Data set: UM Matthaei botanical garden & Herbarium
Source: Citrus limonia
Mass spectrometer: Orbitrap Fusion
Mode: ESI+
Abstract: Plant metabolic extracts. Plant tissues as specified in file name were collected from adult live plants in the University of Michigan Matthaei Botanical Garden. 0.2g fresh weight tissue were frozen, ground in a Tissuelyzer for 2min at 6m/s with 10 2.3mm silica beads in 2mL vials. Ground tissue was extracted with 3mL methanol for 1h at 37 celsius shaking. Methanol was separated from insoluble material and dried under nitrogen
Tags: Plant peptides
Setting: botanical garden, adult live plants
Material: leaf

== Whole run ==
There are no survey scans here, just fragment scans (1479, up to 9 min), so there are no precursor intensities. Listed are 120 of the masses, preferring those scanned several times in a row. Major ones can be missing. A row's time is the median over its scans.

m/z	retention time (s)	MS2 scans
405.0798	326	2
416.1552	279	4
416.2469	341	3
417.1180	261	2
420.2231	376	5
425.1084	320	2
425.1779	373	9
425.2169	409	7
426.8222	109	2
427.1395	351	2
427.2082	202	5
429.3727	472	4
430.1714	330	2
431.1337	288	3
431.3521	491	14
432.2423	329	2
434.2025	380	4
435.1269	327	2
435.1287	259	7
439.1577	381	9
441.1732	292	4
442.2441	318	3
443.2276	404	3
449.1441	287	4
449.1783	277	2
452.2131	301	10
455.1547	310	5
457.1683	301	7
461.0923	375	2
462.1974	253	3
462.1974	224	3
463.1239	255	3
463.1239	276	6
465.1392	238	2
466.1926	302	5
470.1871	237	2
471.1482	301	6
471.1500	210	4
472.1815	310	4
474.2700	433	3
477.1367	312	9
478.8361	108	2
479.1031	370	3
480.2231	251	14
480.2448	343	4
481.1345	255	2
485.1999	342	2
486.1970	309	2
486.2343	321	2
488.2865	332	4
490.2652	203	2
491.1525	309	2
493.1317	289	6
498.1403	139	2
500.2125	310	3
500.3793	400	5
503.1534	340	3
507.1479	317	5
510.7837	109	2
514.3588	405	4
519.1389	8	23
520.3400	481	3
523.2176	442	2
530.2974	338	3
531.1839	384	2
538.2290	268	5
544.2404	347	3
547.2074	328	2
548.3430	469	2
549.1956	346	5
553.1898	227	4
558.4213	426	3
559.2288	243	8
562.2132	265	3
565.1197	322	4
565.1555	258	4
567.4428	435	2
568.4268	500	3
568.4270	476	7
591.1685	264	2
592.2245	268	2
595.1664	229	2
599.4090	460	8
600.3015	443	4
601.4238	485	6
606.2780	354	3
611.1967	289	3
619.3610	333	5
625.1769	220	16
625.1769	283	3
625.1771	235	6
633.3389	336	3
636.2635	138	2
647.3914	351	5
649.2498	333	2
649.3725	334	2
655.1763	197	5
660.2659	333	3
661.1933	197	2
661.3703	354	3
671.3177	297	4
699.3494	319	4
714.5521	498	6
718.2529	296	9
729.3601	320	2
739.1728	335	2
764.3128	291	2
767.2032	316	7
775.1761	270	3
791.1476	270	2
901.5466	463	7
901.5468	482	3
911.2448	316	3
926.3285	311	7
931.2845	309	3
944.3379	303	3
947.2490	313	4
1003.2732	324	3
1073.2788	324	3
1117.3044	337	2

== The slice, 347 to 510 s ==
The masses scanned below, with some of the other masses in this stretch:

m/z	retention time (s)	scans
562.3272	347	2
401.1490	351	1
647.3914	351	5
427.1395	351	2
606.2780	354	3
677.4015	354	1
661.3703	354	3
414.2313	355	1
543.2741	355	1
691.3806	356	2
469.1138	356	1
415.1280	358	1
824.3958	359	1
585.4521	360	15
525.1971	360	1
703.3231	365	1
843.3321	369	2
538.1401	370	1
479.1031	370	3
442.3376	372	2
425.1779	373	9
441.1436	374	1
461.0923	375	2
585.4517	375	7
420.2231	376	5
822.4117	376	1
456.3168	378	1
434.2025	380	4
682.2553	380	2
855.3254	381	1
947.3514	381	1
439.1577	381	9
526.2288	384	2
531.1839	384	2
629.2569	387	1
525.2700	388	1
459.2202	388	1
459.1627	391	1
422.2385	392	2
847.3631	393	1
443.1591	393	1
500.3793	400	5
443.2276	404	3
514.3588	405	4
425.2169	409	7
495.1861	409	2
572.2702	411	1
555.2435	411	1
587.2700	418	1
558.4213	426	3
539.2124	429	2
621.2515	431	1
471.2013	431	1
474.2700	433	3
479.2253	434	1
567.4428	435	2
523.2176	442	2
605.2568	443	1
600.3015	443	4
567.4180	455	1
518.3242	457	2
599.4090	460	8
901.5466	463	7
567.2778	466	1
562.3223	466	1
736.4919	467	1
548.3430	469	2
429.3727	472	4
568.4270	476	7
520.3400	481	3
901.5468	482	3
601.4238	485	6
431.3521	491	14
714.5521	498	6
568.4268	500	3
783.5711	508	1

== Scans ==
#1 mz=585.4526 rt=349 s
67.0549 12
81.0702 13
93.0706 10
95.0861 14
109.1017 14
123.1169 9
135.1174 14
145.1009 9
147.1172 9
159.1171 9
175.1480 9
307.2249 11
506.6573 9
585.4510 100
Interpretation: Best ion formula, uncertain: C37H61O5+.
Peaks: 67.0549 C5H7+; 81.0702 C6H9+; 93.0706 C7H9+; 95.0861 C7H11+; 109.1017 C8H13+; 123.1169 C9H15+; 135.1174 C10H15+; 145.1009 C11H13+; 147.1172 C11H15+; 159.1171 C12H15+; 175.1480 C13H19+; 585.4510 C37H61O5+ precursor

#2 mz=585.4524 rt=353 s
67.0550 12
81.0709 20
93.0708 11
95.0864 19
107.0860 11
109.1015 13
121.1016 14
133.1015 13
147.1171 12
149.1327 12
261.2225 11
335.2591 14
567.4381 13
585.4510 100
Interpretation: Best ion formula, uncertain: C37H61O5+.
Peaks: 67.0550 C5H7+; 81.0709 C6H9+; 93.0708 C7H9+; 95.0864 C7H11+; 107.0860 C8H11+; 109.1015 C8H13+; 121.1016 C9H13+; 133.1015 C10H13+; 147.1171 C11H15+; 149.1327 C11H17+; 261.2225 C18H29O+; 335.2591 C21H35O3+; 585.4510 C37H61O5+ precursor

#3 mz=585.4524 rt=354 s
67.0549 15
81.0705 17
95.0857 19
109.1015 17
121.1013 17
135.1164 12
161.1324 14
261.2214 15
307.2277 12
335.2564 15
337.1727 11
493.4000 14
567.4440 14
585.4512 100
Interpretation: Best ion formula, uncertain: C37H61O5+.
Peaks: 67.0549 C5H7+; 81.0705 C6H9+; 95.0857 C7H11+; 109.1015 C8H13+; 121.1013 C9H13+; 135.1164 C10H15+; 161.1324 C12H17+; 261.2214 C18H29O+; 307.2277 C19H31O3+; 585.4512 C37H61O5+ precursor

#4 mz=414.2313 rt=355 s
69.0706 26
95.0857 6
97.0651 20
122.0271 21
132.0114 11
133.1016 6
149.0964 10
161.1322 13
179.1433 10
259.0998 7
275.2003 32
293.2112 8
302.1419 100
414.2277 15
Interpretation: Best ion formula, uncertain: C21H36NO5S+.
Ranked candidates for C21H32O5S [M+NH4]+: pregnenolone sulfate, CC(=O)C1CCC2C3CC=C4CC(OS(=O)(=O)O)CCC4(C)C3CCC12C, p=10%; not listed, p=90%
Peaks: 69.0706 C5H9+; 95.0857 C7H11+; 97.0651 C6H9O+; 122.0271 C3H8NO2S+; 132.0114 C4H6NO2S+; 133.1016 C10H13+; 149.0964 C10H13O+; 161.1322 C12H17+; 179.1433 C12H19O+; 259.0998 C12H19O4S+; 275.2003 C18H27O2+; 293.2112 C18H29O3+; 302.1419 C14H24NO4S+; 414.2277 C21H36NO5S+ precursor

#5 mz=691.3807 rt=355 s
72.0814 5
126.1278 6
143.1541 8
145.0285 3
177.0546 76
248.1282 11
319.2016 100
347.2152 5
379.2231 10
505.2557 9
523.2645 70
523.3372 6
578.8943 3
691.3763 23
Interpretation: Small ions: 143.1541 C8H19N2+, 126.1278 C8H16N+. Candidate ion formulas, none certain: C36H55N2O11+ 0.17. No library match.

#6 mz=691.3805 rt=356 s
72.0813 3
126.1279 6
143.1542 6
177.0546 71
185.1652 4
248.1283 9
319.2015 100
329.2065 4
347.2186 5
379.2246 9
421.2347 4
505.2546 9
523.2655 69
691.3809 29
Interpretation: Small ions: 143.1542 C8H19N2+, 126.1279 C8H16N+. Candidate ion formulas, none certain: C36H55N2O11+ 0.26. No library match.

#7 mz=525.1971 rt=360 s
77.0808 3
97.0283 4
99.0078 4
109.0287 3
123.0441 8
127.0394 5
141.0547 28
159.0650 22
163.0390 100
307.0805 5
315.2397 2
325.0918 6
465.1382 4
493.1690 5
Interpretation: Best ion formula, uncertain: C25H33O12+.
Ranked candidates for C25H32O12 [M+H]+: gelsemiol-6'-trans-caffeoyl-1-glucoside, CC1CC2OC(=O)C(CO)C2C1COC1OC(COC(=O)C=Cc2ccc(O)c(O)c2)C(O)C(O)C1O, p=13%; CC1CC2OC(=O)C(COC3OC(CO)C(OC(=O)C=Cc4ccc(O)c(O)c4)C(O)C3O)C2C1CO, p=3%; Canangafruiticoside E, O=CC1(C=COC2OC(CO)C(O)C(O)C2O)CCC(COC(=O)C=Cc2ccc(O)c(O)c2)CC1O, p=3%; not listed, p=81%
Peaks: 123.0441 C7H7O2+; 127.0394 C6H7O3+; 141.0547 C7H9O3+; 159.0650 C7H11O4+; 163.0390 C9H7O3+; 325.0918 C15H17O8+

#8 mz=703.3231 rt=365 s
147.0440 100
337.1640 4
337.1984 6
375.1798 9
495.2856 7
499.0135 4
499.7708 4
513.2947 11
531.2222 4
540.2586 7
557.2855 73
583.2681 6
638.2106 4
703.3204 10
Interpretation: Candidate ion formulas, none certain: C39H47N2O10+ 0.23. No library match.

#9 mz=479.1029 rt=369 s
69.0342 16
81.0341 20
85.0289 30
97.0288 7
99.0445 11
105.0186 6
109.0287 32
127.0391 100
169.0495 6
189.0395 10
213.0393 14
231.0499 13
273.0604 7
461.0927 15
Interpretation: Best ion formula, uncertain: C18H23O15+.
Peaks: 69.0342 C4H5O+; 81.0341 C5H5O+; 85.0289 C4H5O2+; 97.0288 C5H5O2+; 99.0445 C5H7O2+; 105.0186 C3H5O4+; 109.0287 C6H5O2+; 127.0391 C6H7O3+; 169.0495 C8H9O4+; 189.0395 C7H9O6+; 213.0393 C9H9O6+; 231.0499 C9H11O7+; 273.0604 C11H13O8+; 461.0927 C18H21O14+ (H2O lost)

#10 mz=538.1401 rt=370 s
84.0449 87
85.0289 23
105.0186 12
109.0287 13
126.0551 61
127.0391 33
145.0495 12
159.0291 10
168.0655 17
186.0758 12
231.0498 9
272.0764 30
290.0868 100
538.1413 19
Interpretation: Best ion formula, uncertain: C20H28NO16+.
Peaks: 84.0449 C4H6NO+; 85.0289 C4H5O2+; 105.0186 C3H5O4+; 109.0287 C6H5O2+; 126.0551 C6H8NO2+; 127.0391 C6H7O3+; 145.0495 C6H9O4+; 159.0291 C6H7O5+; 168.0655 C8H10NO3+; 186.0758 C8H12NO4+; 231.0498 C9H11O7+; 272.0764 C11H14NO7+; 290.0868 C11H16NO8+; 538.1413 C20H28NO16+ precursor

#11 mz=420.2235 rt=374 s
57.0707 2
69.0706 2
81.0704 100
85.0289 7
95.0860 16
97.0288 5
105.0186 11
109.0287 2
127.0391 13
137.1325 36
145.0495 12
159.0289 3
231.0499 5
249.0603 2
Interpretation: C19H34NO9+; most likely C19H30O9 as [M+NH4]+. No structure assigned.
Ranked candidates for C19H30O9 [M+NH4]+: C=CC(C)(CCC=C(C)C)OC1OC(COC(=O)CC(=O)O)C(O)C(O)C1O, p=44%; CC(C)=CCCC(C)=CCOC1OC(COC(=O)CC(=O)O)C(O)C(O)C1O, p=33%; not listed, p=23%
Peaks: 81.0704 C6H9+; 85.0289 C4H5O2+; 95.0860 C7H11+; 97.0288 C5H5O2+; 105.0186 C3H5O4+; 127.0391 C6H7O3+; 137.1325 C10H17+; 145.0495 C6H9O4+; 231.0499 C9H11O7+

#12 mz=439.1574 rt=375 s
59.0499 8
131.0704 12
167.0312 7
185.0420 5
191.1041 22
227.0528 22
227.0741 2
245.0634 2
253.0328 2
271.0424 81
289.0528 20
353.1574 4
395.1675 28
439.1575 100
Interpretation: C19H28NaO10+; most likely C19H28O10 as [M+Na]+. No structure assigned.
Ranked candidates for C19H28O10 [M+Na]+: CC(C)=CCCC(C)=CC(=O)OC1OC(COC(=O)CC(=O)O)C(O)C(O)C1O (in silico), p=10%; not listed, p=90%
Peaks: 59.0499 C3H7O+; 131.0704 C6H11O3+; 167.0312 C6H8NaO4+; 185.0420 C6H10NaO5+; 191.1041 C10H16NaO2+; 227.0528 C8H12NaO6+; 271.0424 C9H12NaO8+; 289.0528 C9H14NaO9+; 353.1574 C16H26NaO7+ (C3H2O3 lost); 395.1675 C18H28NaO8+ (CO2 lost); 439.1575 C19H28NaO10+ precursor

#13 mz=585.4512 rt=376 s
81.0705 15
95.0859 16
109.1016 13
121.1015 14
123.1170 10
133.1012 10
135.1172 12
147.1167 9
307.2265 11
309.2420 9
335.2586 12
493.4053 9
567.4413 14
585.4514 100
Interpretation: Ion formula C37H61O5+; adduct and structure open.
Peaks: 81.0705 C6H9+; 95.0859 C7H11+; 109.1016 C8H13+; 121.1015 C9H13+; 123.1170 C9H15+; 133.1012 C10H13+; 135.1172 C10H15+; 147.1167 C11H15+; 307.2265 C19H31O3+; 309.2420 C19H33O3+; 335.2586 C21H35O3+; 493.4053 C34H53O2+ (C3H8O3 lost); 567.4413 C37H59O4+ (H2O lost); 585.4514 C37H61O5+ precursor

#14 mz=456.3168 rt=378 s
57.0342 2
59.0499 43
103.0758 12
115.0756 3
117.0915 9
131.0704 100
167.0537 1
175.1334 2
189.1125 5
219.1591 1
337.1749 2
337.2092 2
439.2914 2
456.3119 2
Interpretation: C21H46NO9+; most likely C21H42O9 as [M+NH4]+. No structure assigned.
Ranked candidates for C21H42O9 [M+NH4]+: CC(O)COC(C)COC(C)COC(C)COC(C)COC(C)COC(C)C(=O)O (in silico), p=15%; CC(O)COC(C)COC(C)COC(C)COC(C)COC(C)COCCC(=O)O, p=5%; not listed, p=80%
Peaks: 59.0499 C3H7O+; 103.0758 C5H11O2+; 117.0915 C6H13O2+; 131.0704 C6H11O3+; 189.1125 C9H17O4+; 456.3119 C21H46NO9+ precursor

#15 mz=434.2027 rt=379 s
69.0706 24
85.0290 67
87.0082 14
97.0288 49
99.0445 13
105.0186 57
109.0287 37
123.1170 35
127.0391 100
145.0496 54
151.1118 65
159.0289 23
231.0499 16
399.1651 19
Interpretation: Elutes with scan 12, and the two masses fit one molecule, C19H28O10, as [M+Na]+ there and [M+NH4]+ here. So this ion is probably C19H32NO10+.
Peaks: 69.0706 C5H9+; 85.0290 C4H5O2+; 87.0082 C3H3O3+; 97.0288 C5H5O2+; 99.0445 C5H7O2+; 105.0186 C3H5O4+; 109.0287 C6H5O2+; 123.1170 C9H15+; 127.0391 C6H7O3+; 145.0496 C6H9O4+; 151.1118 C10H15O+; 159.0289 C6H7O5+; 231.0499 C9H11O7+; 399.1651 C19H27O9+ (H2O + NH3 lost)

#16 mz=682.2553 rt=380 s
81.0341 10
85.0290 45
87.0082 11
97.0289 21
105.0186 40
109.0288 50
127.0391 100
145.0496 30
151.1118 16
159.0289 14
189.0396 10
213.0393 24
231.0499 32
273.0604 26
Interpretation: C28H44NO18+; most likely C28H40O18 as [M+NH4]+. No structure assigned.
Peaks: 81.0341 C5H5O+; 85.0290 C4H5O2+; 87.0082 C3H3O3+; 97.0289 C5H5O2+; 105.0186 C3H5O4+; 109.0288 C6H5O2+; 127.0391 C6H7O3+; 145.0496 C6H9O4+; 151.1118 C10H15O+; 159.0289 C6H7O5+; 189.0396 C7H9O6+; 213.0393 C9H9O6+; 231.0499 C9H11O7+; 273.0604 C11H13O8+

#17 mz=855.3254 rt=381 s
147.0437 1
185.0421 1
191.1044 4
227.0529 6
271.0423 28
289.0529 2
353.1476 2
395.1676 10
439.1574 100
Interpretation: Elutes with scan 12, and together they fit one molecule, C19H28O10, as [M+Na]+ there and [2M+Na]+ here. That would make the ion C38H56NaO20+.
Peaks: 227.0529 C8H12NaO6+; 271.0423 C9H12NaO8+; 395.1676 C18H28NaO8+; 439.1574 C19H28NaO10+

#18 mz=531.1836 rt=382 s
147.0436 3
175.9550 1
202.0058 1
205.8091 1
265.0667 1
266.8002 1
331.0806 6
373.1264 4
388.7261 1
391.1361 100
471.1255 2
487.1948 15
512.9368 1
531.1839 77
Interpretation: Best ion formula, uncertain: C25H32NaO11+.
Peaks: 331.0806 C17H15O7+; 391.1361 C18H24NaO8+; 487.1948 C24H32NaO9+ (CO2 lost); 531.1839 C25H32NaO11+ precursor

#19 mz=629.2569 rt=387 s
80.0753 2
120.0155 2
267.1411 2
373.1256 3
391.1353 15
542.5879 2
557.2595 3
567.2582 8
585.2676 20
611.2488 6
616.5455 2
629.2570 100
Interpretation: Ion formula C31H42NaO12+; adduct and structure open.
Peaks: 373.1256 C18H22NaO7+; 557.2595 C27H41O12+ (C4HNa lost); 567.2582 C30H40NaO9+ (CH2O3 lost); 585.2676 C30H42NaO10+ (CO2 lost); 611.2488 C31H40NaO11+ (H2O lost); 629.2570 C31H42NaO12+ precursor

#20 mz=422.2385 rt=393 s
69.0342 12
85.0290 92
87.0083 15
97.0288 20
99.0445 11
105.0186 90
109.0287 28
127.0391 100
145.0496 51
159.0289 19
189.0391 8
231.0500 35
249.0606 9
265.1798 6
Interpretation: C19H36NO9+; most likely C19H32O9 as [M+NH4]+. No structure assigned.
Ranked candidates for C19H32O9 [M+NH4]+: CC(C)=CCCC(C)CCOC1OC(COC(=O)CC(=O)O)C(O)C(O)C1O, p=34%; not listed, p=66%
Peaks: 69.0342 C4H5O+; 85.0290 C4H5O2+; 87.0083 C3H3O3+; 97.0288 C5H5O2+; 99.0445 C5H7O2+; 105.0186 C3H5O4+; 109.0287 C6H5O2+; 127.0391 C6H7O3+; 145.0496 C6H9O4+; 159.0289 C6H7O5+; 189.0391 C7H9O6+; 231.0500 C9H11O7+; 249.0606 C9H13O8+; 265.1798 C16H25O3+

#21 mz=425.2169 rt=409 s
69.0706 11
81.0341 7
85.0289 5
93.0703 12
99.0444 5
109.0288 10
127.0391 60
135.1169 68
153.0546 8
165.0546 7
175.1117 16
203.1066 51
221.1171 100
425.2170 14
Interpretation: Ion formula C22H33O8+; adduct and structure open.
Peaks: 69.0706 C5H9+; 81.0341 C5H5O+; 85.0289 C4H5O2+; 93.0703 C7H9+; 99.0444 C5H7O2+; 109.0288 C6H5O2+; 127.0391 C6H7O3+; 135.1169 C10H15+; 153.0546 C8H9O3+; 165.0546 C9H9O3+; 175.1117 C12H15O+; 203.1066 C13H15O2+; 221.1171 C13H17O3+; 425.2170 C22H33O8+ precursor

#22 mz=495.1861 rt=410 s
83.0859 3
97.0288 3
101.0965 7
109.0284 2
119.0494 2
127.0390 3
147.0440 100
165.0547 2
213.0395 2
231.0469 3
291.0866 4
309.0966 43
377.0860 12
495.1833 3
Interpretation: Best ion formula, uncertain: C24H31O11+.
Peaks: 101.0965 C6H13O+; 147.0440 C9H7O2+; 309.0966 C15H17O7+; 377.0860 C18H17O9+; 495.1833 C24H31O11+ precursor

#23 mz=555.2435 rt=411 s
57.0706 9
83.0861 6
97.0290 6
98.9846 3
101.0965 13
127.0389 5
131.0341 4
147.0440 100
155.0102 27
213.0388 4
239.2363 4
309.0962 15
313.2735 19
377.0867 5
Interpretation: Best ion formula, uncertain: C27H39O12+.
Peaks: 57.0706 C4H9+; 83.0861 C6H11+; 97.0290 C5H5O2+; 101.0965 C6H13O+; 127.0389 C6H7O3+; 131.0341 C5H7O4+; 147.0440 C9H7O2+; 213.0388 C9H9O6+

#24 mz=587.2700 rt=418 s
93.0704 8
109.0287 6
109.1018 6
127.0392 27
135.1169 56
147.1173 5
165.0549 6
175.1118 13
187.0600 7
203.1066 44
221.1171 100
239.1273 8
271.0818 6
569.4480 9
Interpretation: Best ion formula, uncertain: C28H43O13+.
Peaks: 93.0704 C7H9+; 109.0287 C6H5O2+; 109.1018 C8H13+; 127.0392 C6H7O3+; 135.1169 C10H15+; 147.1173 C11H15+; 165.0549 C9H9O3+; 175.1118 C12H15O+; 187.0600 C8H11O5+; 203.1066 C13H15O2+; 221.1171 C13H17O3+; 239.1273 C13H19O4+; 271.0818 C12H15O7+

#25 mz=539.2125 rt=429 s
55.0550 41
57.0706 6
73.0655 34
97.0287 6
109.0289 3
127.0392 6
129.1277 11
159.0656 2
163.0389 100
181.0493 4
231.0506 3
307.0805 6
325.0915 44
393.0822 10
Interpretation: Ion formula C26H35O12+; adduct and structure open.
Peaks: 55.0550 C4H7+; 57.0706 C4H9+; 73.0655 C4H9O+; 97.0287 C5H5O2+; 127.0392 C6H7O3+; 129.1277 C8H17O+; 163.0389 C9H7O3+; 325.0915 C15H17O8+; 393.0822 C18H17O10+

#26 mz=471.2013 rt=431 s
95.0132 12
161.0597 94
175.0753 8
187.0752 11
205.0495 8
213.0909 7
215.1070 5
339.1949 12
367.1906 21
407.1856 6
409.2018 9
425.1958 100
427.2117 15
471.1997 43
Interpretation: [M+H]+ of Limonin (C26H30O8); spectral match. CC12CCC3C45COC(=O)CC4OC(C)(C)C5CC(=O)C3(C)C13OC3C(=O)OC2c1ccoc1.
Peaks: 95.0132 C5H3O2+; 161.0597 C10H9O2+; 175.0753 C11H11O2+; 187.0752 C12H11O2+; 205.0495 C11H9O4+; 213.0909 C14H13O2+; 215.1070 C14H15O2+; 339.1949 C22H27O3+; 367.1906 C23H27O4+; 407.1856 C25H27O5+ (CH2O2 + H2O lost); 409.2018 C25H29O5+ (CH2O3 lost); 425.1958 C25H29O6+ (CH2O2 lost); 427.2117 C25H31O6+ (CO2 lost); 471.1997 C26H31O8+ precursor

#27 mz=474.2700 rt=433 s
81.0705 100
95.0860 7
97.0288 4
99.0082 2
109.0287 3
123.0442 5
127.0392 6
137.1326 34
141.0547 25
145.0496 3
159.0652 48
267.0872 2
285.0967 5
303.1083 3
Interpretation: Ion formula C23H40NO9+; adduct and structure open.
Peaks: 81.0705 C6H9+; 95.0860 C7H11+; 97.0288 C5H5O2+; 123.0442 C7H7O2+; 127.0392 C6H7O3+; 137.1326 C10H17+; 141.0547 C7H9O3+; 159.0652 C7H11O4+; 285.0967 C13H17O7+

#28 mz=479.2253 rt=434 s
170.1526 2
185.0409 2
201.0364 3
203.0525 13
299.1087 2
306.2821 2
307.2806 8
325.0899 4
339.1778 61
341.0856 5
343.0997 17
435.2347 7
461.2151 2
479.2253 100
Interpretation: Best ion formula, uncertain: C23H36NaO9+.
Peaks: 201.0364 C6H10NaO6+; 203.0525 C6H12NaO6+; 325.0899 C13H18NaO8+; 339.1778 C16H28NaO6+; 341.0856 C13H18NaO9+; 343.0997 C13H20NaO9+; 435.2347 C22H36NaO7+ (CO2 lost); 479.2253 C23H36NaO9+ precursor

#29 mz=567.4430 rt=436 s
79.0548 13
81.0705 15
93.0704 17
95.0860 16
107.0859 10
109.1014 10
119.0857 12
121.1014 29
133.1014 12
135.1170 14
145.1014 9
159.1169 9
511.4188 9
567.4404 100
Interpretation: Ion formula C37H59O4+; adduct and structure open.
Peaks: 79.0548 C6H7+; 81.0705 C6H9+; 93.0704 C7H9+; 95.0860 C7H11+; 107.0859 C8H11+; 109.1014 C8H13+; 119.0857 C9H11+; 121.1014 C9H13+; 133.1014 C10H13+; 135.1170 C10H15+; 145.1014 C11H13+; 159.1169 C12H15+; 567.4404 C37H59O4+ precursor

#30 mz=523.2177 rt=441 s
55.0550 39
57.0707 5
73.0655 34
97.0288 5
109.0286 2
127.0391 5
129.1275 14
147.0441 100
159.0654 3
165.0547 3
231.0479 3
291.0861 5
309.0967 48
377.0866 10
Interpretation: Best ion formula, uncertain: C26H35O11+.
Peaks: 55.0550 C4H7+; 57.0707 C4H9+; 73.0655 C4H9O+; 97.0288 C5H5O2+; 127.0391 C6H7O3+; 129.1275 C8H17O+; 147.0441 C9H7O2+; 291.0861 C15H15O6+; 309.0967 C15H17O7+; 377.0866 C18H17O9+

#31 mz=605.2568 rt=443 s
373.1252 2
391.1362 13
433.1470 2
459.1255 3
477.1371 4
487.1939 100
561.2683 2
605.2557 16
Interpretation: C29H42NaO12+; most likely C29H42O12 as [M+Na]+. No structure assigned. This ion alone may not settle the call.
Peaks: 391.1362 C18H24NaO8+; 487.1939 C24H32NaO9+; 605.2557 C29H42NaO12+ precursor

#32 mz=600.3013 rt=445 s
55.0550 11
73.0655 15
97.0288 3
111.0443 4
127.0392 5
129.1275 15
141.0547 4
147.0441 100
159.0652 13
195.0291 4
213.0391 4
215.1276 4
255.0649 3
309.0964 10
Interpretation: Elutes with scan 31, and together they fit one molecule, C29H42O12, as [M+Na]+ there and [M+NH4]+ here. So this ion is probably C29H46NO12+.
Peaks: 55.0550 C4H7+; 73.0655 C4H9O+; 111.0443 C6H7O2+; 127.0392 C6H7O3+; 129.1275 C8H17O+; 141.0547 C7H9O3+; 147.0441 C9H7O2+; 159.0652 C7H11O4+; 195.0291 C9H7O5+; 213.0391 C9H9O6+; 309.0964 C15H17O7+

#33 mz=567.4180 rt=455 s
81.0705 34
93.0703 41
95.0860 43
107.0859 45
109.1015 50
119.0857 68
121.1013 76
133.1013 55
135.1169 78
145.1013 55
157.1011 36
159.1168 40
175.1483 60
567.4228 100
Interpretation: C40H55O2+; most likely C40H54O2 as [M+H]+. No structure assigned.
Peaks: 81.0705 C6H9+; 93.0703 C7H9+; 95.0860 C7H11+; 107.0859 C8H11+; 109.1015 C8H13+; 119.0857 C9H11+; 121.1013 C9H13+; 133.1013 C10H13+; 135.1169 C10H15+; 145.1013 C11H13+; 157.1011 C12H13+; 159.1168 C12H15+; 175.1483 C13H19+; 567.4228 C40H55O2+ precursor

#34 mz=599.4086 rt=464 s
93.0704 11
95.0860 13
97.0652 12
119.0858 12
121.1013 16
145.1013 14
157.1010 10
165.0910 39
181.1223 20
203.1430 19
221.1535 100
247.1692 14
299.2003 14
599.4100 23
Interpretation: Best ion formula, uncertain: C40H55O4+.
Peaks: 93.0704 C7H9+; 95.0860 C7H11+; 97.0652 C6H9O+; 119.0858 C9H11+; 121.1013 C9H13+; 145.1013 C11H13+; 157.1010 C12H13+; 165.0910 C10H13O2+; 181.1223 C11H17O2+; 203.1430 C14H19O+; 221.1535 C14H21O2+; 247.1692 C16H23O2+; 299.2003 C20H27O2+; 599.4100 C40H55O4+ precursor

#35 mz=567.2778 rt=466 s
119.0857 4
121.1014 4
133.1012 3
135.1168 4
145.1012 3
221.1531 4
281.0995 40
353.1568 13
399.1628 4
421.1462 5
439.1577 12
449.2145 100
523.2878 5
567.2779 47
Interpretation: Best ion formula, uncertain: C27H44NaO11+.
Peaks: 135.1168 C10H15+; 281.0995 C12H18NaO6+; 353.1568 C16H26NaO7+; 399.1628 C17H28NaO9+; 421.1462 C19H26NaO9+; 439.1577 C19H28NaO10+; 449.2145 C22H34NaO8+; 523.2878 C26H44NaO9+ (CO2 lost); 567.2779 C27H44NaO11+ precursor

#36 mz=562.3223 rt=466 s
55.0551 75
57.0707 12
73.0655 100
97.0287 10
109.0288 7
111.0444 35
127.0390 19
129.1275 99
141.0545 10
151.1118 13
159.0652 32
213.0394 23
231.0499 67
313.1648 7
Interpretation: Best ion formula, uncertain: C27H48NO11+.
Peaks: 55.0551 C4H7+; 57.0707 C4H9+; 73.0655 C4H9O+; 97.0287 C5H5O2+; 109.0288 C6H5O2+; 111.0444 C6H7O2+; 127.0390 C6H7O3+; 129.1275 C8H17O+; 141.0545 C7H9O3+; 151.1118 C10H15O+; 159.0652 C7H11O4+; 213.0394 C9H9O6+; 231.0499 C9H11O7+; 313.1648 C16H25O6+

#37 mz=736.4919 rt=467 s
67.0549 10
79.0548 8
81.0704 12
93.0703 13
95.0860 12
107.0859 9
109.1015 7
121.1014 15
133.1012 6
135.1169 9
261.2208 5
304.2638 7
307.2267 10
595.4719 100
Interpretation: Fragments are those of a phosphatidylethanolamine. Mass fits PE 36:6, C41H70NO8P, as [M+H]+. Only the total of carbons and double bonds is known.
Peaks: 67.0549 C5H7+; 79.0548 C6H7+; 81.0704 C6H9+; 93.0703 C7H9+; 95.0860 C7H11+; 107.0859 C8H11+; 109.1015 C8H13+; 121.1014 C9H13+; 133.1012 C10H13+; 135.1169 C10H15+; 261.2208 C18H29O+; 304.2638 C20H34NO+; 307.2267 C19H31O3+; 595.4719 C39H63O4+

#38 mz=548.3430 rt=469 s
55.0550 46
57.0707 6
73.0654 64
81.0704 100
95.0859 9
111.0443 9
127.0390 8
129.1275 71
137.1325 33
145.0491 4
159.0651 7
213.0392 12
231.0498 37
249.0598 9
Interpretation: C27H50NO10+; most likely C27H46O10 as [M+NH4]+. No structure assigned.
Peaks: 55.0550 C4H7+; 57.0707 C4H9+; 73.0654 C4H9O+; 81.0704 C6H9+; 95.0859 C7H11+; 111.0443 C6H7O2+; 127.0390 C6H7O3+; 129.1275 C8H17O+; 137.1325 C10H17+; 159.0651 C7H11O4+; 213.0392 C9H9O6+; 231.0498 C9H11O7+

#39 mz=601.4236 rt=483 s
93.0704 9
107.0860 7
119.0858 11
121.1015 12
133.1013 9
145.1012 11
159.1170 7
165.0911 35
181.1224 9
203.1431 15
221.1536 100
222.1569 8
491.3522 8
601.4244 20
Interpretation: Ion formula C40H57O4+; adduct and structure open. Likely class: Prenol lipids.
Peaks: 93.0704 C7H9+; 107.0860 C8H11+; 119.0858 C9H11+; 121.1015 C9H13+; 133.1013 C10H13+; 145.1012 C11H13+; 159.1170 C12H15+; 165.0911 C10H13O2+; 181.1224 C11H17O2+; 203.1431 C14H19O+; 221.1536 C14H21O2+; 491.3522 C33H47O3+; 601.4244 C40H57O4+ precursor

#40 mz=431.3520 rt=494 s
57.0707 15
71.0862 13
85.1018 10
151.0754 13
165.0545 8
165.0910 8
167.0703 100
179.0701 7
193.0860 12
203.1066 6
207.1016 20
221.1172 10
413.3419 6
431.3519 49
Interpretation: Ion formula C28H47O3+; adduct and structure open. Likely class: Prenol lipids.
Peaks: 57.0707 C4H9+; 71.0862 C5H11+; 85.1018 C6H13+; 151.0754 C9H11O2+; 165.0545 C9H9O3+; 165.0910 C10H13O2+; 167.0703 C9H11O3+; 179.0701 C10H11O3+; 193.0860 C11H13O3+; 203.1066 C13H15O2+; 207.1016 C12H15O3+; 221.1172 C13H17O3+; 413.3419 C28H45O2+ (H2O lost); 431.3519 C28H47O3+ precursor

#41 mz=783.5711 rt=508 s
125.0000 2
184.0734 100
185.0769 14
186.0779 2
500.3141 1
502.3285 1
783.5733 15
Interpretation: Tentatively the lipid PC 36:4 (C44H80NO8P, [M+H]+). The selected precursor is its M+1 isotope peak.

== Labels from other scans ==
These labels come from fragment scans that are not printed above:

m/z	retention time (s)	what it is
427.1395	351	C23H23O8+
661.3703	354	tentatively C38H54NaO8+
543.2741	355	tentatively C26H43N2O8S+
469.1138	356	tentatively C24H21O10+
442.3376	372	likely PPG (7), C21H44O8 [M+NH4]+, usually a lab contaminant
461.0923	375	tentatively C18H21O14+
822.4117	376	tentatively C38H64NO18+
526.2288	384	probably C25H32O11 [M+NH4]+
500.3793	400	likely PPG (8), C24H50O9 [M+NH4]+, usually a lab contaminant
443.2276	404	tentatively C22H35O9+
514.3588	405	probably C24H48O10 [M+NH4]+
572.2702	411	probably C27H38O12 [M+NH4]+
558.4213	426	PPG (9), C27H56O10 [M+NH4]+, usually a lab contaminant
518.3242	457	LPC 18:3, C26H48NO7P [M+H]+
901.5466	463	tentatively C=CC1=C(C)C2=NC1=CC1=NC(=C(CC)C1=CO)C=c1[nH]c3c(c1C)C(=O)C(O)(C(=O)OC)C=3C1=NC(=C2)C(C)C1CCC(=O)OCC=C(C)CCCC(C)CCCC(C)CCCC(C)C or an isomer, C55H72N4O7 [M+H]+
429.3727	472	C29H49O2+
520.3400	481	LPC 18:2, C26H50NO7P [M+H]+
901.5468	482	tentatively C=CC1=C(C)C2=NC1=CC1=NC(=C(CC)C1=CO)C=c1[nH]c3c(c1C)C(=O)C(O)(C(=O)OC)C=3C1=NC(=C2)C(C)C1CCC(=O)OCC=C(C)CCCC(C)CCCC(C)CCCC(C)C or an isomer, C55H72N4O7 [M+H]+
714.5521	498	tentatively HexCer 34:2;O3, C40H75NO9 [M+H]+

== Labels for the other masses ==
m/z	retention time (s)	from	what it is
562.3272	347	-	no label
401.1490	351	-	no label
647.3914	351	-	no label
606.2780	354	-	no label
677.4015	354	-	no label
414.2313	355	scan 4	tentatively C21H36NO5S+
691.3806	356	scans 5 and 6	no label
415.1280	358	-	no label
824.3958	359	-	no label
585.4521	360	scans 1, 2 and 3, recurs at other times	tentatively C37H61O5+ (perhaps background, or a peak's tail)
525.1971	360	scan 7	tentatively C25H33O12+
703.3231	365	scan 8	no label
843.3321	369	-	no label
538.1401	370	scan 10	tentatively C20H28NO16+
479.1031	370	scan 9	tentatively C18H23O15+
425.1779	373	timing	probably [M+Na]+ of the molecule that gives 420.2231 (C19H30O9)
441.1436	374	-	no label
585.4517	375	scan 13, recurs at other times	C37H61O5+ (perhaps background, or a peak's tail)
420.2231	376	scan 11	probably C19H30O9 [M+NH4]+
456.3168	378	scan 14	probably C21H42O9 [M+NH4]+
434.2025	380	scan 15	probably C19H28O10 [M+NH4]+
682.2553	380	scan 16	probably C28H40O18 [M+NH4]+
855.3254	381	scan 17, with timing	probably [2M+Na]+ of the molecule that gives 434.2025 (C19H28O10)
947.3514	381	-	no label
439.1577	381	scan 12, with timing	probably [M+Na]+ of the molecule that gives 434.2025 (C19H28O10)
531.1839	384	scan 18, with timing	probably [M+Na]+ of the molecule that gives 526.2288 (C25H32O11)
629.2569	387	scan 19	C31H42NaO12+
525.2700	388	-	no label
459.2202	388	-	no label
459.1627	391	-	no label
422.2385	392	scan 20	probably C19H32O9 [M+NH4]+
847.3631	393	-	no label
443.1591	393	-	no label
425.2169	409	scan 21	C22H33O8+
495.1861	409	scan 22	tentatively C24H31O11+
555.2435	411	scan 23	tentatively C27H39O12+
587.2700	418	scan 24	tentatively C28H43O13+
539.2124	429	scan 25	C26H35O12+
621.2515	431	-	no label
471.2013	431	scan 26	putatively Limonin, C26H30O8 [M+H]+
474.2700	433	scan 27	C23H40NO9+
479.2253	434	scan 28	tentatively C23H36NaO9+
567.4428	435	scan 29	C37H59O4+
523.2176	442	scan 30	tentatively C26H35O11+
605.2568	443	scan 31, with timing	probably [M+Na]+ of the molecule that gives 600.3015 (C29H42O12)
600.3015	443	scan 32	probably C29H42O12 [M+NH4]+
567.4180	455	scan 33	probably C40H54O2 [M+H]+
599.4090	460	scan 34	tentatively C40H55O4+
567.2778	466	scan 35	tentatively C27H44NaO11+
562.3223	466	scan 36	tentatively C27H48NO11+
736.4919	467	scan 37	PE 36:6, C41H70NO8P [M+H]+
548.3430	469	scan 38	probably C27H46O10 [M+NH4]+
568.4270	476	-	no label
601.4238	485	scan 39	C40H57O4+
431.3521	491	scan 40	C28H47O3+
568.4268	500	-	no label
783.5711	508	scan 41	perhaps an isotope peak of C44H81NO8P+

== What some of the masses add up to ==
- At 376 s, 2 masses probably come from one molecule, C19H30O9: 420.2231 [M+NH4]+ and 425.1779 [M+Na]+.
- At 380 s, 3 masses probably come from one molecule, C19H28O10: 434.2025 [M+NH4]+, 439.1577 [M+Na]+ and 855.3254 [2M+Na]+.
- At 384 s, 2 masses probably come from one molecule, C25H32O11: 526.2288 [M+NH4]+ and 531.1839 [M+Na]+.
- At 443 s, 2 masses probably come from one molecule, C29H42O12: 600.3015 [M+NH4]+ and 605.2568 [M+Na]+.